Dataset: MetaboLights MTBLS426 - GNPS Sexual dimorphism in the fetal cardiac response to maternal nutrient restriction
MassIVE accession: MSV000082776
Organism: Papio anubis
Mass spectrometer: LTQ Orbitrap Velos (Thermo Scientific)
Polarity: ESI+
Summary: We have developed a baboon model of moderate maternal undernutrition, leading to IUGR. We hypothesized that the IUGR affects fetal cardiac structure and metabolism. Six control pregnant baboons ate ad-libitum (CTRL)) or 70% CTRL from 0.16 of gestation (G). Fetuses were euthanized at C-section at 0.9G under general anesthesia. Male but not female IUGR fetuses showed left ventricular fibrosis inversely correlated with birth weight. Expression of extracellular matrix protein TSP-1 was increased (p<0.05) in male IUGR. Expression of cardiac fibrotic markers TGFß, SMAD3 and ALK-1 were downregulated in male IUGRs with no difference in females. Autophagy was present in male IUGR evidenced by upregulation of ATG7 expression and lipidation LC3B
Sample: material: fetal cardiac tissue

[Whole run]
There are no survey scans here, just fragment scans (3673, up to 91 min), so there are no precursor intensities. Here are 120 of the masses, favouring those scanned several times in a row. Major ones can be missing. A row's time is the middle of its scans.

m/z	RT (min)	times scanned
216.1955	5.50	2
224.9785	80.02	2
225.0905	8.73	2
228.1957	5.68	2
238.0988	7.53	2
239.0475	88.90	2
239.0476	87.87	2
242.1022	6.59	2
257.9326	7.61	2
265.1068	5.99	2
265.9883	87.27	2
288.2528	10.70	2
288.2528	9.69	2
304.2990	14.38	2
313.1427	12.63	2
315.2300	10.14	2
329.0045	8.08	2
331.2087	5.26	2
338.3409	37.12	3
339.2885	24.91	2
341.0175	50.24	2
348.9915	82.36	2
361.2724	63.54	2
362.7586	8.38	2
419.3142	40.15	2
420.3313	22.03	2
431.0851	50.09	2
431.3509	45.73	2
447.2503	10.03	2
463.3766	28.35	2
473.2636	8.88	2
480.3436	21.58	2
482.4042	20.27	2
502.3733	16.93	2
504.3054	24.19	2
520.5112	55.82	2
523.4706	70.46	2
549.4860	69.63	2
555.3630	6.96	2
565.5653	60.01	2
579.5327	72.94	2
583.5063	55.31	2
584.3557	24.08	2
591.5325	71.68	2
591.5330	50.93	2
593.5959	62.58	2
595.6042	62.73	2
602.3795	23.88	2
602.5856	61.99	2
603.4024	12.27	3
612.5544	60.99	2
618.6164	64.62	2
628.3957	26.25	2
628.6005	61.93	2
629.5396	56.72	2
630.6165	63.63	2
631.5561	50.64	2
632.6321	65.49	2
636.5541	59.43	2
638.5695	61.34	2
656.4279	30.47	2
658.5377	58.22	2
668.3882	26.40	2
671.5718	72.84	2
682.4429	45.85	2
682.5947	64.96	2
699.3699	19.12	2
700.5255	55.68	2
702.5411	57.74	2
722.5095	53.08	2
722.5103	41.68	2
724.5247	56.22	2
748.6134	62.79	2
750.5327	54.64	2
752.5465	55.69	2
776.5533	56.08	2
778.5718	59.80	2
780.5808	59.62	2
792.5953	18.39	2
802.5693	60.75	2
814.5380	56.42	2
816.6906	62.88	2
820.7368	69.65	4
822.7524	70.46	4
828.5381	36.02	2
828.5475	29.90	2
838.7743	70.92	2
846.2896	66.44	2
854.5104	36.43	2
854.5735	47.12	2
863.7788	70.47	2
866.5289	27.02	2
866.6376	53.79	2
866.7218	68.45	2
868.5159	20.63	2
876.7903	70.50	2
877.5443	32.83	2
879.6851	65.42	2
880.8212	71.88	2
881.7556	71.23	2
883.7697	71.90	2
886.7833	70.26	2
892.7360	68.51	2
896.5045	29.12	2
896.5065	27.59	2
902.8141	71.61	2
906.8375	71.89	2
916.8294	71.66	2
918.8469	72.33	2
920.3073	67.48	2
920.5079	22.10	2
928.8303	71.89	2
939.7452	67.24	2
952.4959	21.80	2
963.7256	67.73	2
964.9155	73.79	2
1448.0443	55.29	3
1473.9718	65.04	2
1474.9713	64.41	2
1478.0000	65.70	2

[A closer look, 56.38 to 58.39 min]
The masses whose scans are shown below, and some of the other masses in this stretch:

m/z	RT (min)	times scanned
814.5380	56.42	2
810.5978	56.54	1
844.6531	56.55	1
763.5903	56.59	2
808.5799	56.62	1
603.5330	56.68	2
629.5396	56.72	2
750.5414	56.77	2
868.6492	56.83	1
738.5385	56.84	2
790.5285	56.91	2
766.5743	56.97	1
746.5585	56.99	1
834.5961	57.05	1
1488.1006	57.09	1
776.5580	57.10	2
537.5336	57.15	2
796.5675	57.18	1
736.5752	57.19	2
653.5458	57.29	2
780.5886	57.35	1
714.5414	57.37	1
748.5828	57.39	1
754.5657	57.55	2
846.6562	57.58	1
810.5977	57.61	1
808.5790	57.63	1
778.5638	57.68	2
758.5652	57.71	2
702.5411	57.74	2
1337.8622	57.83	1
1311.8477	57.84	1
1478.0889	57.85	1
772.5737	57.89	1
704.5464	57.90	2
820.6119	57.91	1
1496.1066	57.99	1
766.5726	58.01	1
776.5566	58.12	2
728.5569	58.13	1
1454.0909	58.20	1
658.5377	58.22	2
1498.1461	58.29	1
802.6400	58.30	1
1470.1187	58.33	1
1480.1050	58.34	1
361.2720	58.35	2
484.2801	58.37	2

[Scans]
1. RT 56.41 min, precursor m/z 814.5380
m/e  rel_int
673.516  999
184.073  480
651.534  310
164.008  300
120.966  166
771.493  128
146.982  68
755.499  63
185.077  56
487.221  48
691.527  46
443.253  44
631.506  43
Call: Best ion formula, uncertain: C45H78NNaO8P+. Estimated probability 0.78. Likely class: Glycerophospholipids.
Fragment ions: 146.982: C2H5NaO4P+; 164.008: C2H8NNaO4P+; 487.221: C25H37NaO6P+; 673.516: C43H70NaO4+; 771.493: C43H73NaO8P+ loss of C2H5N

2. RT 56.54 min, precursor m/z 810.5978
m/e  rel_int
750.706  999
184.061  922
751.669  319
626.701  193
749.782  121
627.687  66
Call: Composition C46H85NO8P+; not identified further. Much of the strong signal is not assigned to this ion.

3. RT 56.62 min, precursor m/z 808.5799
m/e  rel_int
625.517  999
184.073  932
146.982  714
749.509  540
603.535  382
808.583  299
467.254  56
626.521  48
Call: Best ion formula, uncertain: C44H84NNaO8P+. Estimated probability 0.71. Likely class: Glycerophospholipids. A better scan would help confirm this.
Fragment ions: 146.982: C2H5NaO4P+; 467.254: C23H41NaO6P+; 749.509: C41H75NaO8P+ loss of C3H9N; 808.583: C44H84NNaO8P+ precursor

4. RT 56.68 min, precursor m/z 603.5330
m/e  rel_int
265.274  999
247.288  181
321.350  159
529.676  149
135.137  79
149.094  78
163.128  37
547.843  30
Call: Composition C39H71O4+; not identified further. A better scan would help confirm this. Much of the strong signal is not assigned to this ion.

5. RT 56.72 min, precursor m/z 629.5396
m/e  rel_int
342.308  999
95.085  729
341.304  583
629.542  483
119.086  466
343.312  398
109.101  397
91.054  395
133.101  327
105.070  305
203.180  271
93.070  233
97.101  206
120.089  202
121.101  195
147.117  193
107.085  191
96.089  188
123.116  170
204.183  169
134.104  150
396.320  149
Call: Best ion formula, uncertain: C41H71O4+. What was isolated is the M+2 isotope of that ion. Estimated probability 0.66.

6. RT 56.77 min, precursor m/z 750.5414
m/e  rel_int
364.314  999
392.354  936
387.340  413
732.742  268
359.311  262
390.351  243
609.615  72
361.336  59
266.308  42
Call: Tentatively the lipid PE 38:4 (C43H78NO8P, [M+H-H2O]+). Estimated probability 0.62.
Fragment ions: 392.354: C25H46NO2+

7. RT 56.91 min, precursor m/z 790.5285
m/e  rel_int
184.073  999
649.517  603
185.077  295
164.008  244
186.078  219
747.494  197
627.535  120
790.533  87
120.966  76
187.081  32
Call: Best ion formula, uncertain: C43H78NNaO8P+. A better scan would help confirm this. Estimated probability 0.71.
Fragment ions: 164.008: C2H8NNaO4P+; 747.494: C41H73NaO8P+ loss of C2H5N; 790.533: C43H78NNaO8P+ precursor

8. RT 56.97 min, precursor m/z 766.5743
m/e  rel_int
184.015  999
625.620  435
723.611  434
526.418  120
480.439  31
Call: Best ion formula, uncertain: C44H81NO7P+. Estimated probability 0.84. Likely class: Glycerophospholipids. A better scan would help confirm this.
Fragment ions: 184.015: C7H7NO3P+

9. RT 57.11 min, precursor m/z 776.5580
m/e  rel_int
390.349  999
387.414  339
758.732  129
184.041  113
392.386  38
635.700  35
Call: Composition C45H79NO7P+; not identified further. A better scan would help confirm this. Estimated probability 0.98.

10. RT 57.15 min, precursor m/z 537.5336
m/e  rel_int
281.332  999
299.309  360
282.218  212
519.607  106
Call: Composition C34H69N2O2+; not identified further. A better scan would help confirm this. Much of the strong signal is not assigned to this ion.

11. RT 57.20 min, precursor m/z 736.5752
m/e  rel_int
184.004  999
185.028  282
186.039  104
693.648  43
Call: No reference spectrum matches. Candidate ion formulas, none certain: C40H84NO6P2+ 0.28.

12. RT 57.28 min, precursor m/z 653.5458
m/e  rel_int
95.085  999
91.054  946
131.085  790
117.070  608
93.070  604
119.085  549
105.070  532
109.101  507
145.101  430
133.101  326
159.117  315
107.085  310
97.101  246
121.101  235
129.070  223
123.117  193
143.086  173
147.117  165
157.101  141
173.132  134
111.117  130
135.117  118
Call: Composition C43H73O4+; not identified further. Estimated probability 0.98.
Fragment ions: 91.054: C7H7+; 93.070: C7H9+; 95.085: C7H11+; 97.101: C7H13+; 105.070: C8H9+; 107.085: C8H11+; 109.101: C8H13+; 111.117: C8H15+; 117.070: C9H9+; 119.085: C9H11+; 121.101: C9H13+; 123.117: C9H15+; 129.070: C10H9+; 131.085: C10H11+; 133.101: C10H13+; 135.117: C10H15+; 143.086: C11H11+; 145.101: C11H13+; 147.117: C11H15+; 157.101: C12H13+; 159.117: C12H15+; 173.132: C13H17+

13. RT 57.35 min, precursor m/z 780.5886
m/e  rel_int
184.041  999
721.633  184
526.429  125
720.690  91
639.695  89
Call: Best ion formula, uncertain: C45H83NO7P+.

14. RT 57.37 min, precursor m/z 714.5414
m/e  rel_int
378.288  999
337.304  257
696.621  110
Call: Composition C40H77NO7P+; not identified further. Estimated probability 0.96. Likely class: Glycerophospholipids. A better scan would help confirm this.

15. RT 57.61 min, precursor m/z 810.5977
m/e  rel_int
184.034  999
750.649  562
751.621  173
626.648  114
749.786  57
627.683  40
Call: Best ion formula, uncertain: C46H85NO8P+.

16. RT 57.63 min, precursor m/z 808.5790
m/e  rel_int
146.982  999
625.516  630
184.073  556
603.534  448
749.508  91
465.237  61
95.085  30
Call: Tentatively the lipid PC 36:2 (C44H84NO8P, [M+Na]+). A better scan would help confirm this. Estimated probability 0.62.
Fragment ions: 146.982: C2H5NaO4P+; 465.237: C23H39NaO6P+; 749.508: C41H75NaO8P+ loss of C3H9N

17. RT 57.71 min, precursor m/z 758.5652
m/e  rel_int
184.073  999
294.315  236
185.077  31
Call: Tentatively the lipid PC 34:2 (C42H80NO8P, [M+H]+). Estimated probability 0.53.
Fragment ions: 184.073: C5H15NO4P+; 294.315: C20H40N+

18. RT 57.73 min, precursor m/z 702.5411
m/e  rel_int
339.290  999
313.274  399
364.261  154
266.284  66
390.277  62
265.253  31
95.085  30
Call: Composition C39H77NO7P+; not identified further. Estimated probability 0.99. Likely class: Glycerophospholipids.
Fragment ions: 266.284: C18H36N+; 313.274: C19H37O3+; 339.290: C21H39O3+; 390.277: C20H41NO4P+

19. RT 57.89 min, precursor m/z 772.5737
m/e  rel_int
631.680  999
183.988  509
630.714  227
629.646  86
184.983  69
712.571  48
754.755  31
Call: Best ion formula, uncertain: C43H81NO8P+. What was isolated is the M+2 isotope of that ion.

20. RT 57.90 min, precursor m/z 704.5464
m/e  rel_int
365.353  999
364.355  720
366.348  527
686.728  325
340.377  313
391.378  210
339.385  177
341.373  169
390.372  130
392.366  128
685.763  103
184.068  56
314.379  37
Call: Best ion formula, uncertain: C39H77NO7P+. What was isolated is the M+2 isotope of that ion.

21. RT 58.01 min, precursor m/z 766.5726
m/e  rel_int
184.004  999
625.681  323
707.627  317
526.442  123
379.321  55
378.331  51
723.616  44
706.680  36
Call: Best ion formula, uncertain: C44H81NO7P+.

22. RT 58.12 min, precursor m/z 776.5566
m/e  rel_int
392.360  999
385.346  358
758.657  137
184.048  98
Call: Composition C45H79NO7P+; not identified further. A better scan would help confirm this.

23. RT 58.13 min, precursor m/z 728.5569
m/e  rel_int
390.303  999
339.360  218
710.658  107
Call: Composition C41H79NO7P+; not identified further. A better scan would help confirm this. Estimated probability 0.93.
Fragment ions: 339.360: C23H47O+

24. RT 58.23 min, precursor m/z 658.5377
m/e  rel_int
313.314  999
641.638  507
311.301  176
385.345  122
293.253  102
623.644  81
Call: Composition C41H72NO5+; not identified further. A better scan would help confirm this. Much of the strong signal is not assigned to this ion.

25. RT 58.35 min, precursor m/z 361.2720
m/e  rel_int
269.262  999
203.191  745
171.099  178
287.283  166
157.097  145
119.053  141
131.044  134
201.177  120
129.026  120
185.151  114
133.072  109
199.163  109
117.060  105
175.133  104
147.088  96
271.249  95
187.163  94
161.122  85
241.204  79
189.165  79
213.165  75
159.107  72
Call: Best ion formula, uncertain: C23H37O3+. A better scan would help confirm this. Much of the strong signal is not assigned to this ion.

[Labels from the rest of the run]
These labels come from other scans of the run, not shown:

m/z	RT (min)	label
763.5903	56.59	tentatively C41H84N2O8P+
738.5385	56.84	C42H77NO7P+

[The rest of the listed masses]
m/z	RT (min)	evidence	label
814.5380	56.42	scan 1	tentatively C45H78NNaO8P+
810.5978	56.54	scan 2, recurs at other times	probably C46H85NO8P+ (the spectrum may be mixed) (perhaps background, or a peak's tail)
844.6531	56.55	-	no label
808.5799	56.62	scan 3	tentatively C44H84NNaO8P+
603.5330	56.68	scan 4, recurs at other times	probably C39H71O4+ (the spectrum may be mixed) (perhaps background, or a peak's tail)
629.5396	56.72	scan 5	perhaps an isotope peak of C41H71O4+
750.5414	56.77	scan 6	tentatively PE 38:4, C43H78NO8P [M+H-H2O]+
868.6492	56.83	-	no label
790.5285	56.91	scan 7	tentatively C43H78NNaO8P+
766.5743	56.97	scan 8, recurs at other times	tentatively C44H81NO7P+ (perhaps background, or a peak's tail)
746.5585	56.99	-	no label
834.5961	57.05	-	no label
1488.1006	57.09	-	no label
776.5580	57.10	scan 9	probably C45H79NO7P+
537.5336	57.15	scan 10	probably C34H69N2O2+ (the spectrum may be mixed)
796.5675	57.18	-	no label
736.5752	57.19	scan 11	no label
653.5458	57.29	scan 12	C43H73O4+
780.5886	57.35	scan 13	tentatively C45H83NO7P+
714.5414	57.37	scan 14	probably C40H77NO7P+
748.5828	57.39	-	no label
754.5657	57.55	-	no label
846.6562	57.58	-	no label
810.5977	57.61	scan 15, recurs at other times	tentatively C46H85NO8P+ (perhaps background, or a peak's tail)
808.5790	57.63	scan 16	tentatively PC 36:2, C44H84NO8P [M+Na]+
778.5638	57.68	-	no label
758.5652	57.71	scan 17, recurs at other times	tentatively PC 34:2, C42H80NO8P [M+H]+ (perhaps background, or a peak's tail)
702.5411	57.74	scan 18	C39H77NO7P+
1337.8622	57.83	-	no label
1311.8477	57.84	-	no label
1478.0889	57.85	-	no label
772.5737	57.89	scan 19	perhaps an isotope peak of C43H81NO8P+
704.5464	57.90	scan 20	perhaps an isotope peak of C39H77NO7P+
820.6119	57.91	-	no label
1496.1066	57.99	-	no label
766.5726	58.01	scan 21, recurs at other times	tentatively C44H81NO7P+ (perhaps background, or a peak's tail)
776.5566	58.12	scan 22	probably C45H79NO7P+
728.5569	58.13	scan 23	probably C41H79NO7P+
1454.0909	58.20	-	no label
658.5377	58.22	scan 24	probably C41H72NO5+ (the spectrum may be mixed)
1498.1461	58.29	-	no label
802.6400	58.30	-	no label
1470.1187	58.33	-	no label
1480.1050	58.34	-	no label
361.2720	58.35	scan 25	tentatively C23H37O3+ (the spectrum may be mixed)
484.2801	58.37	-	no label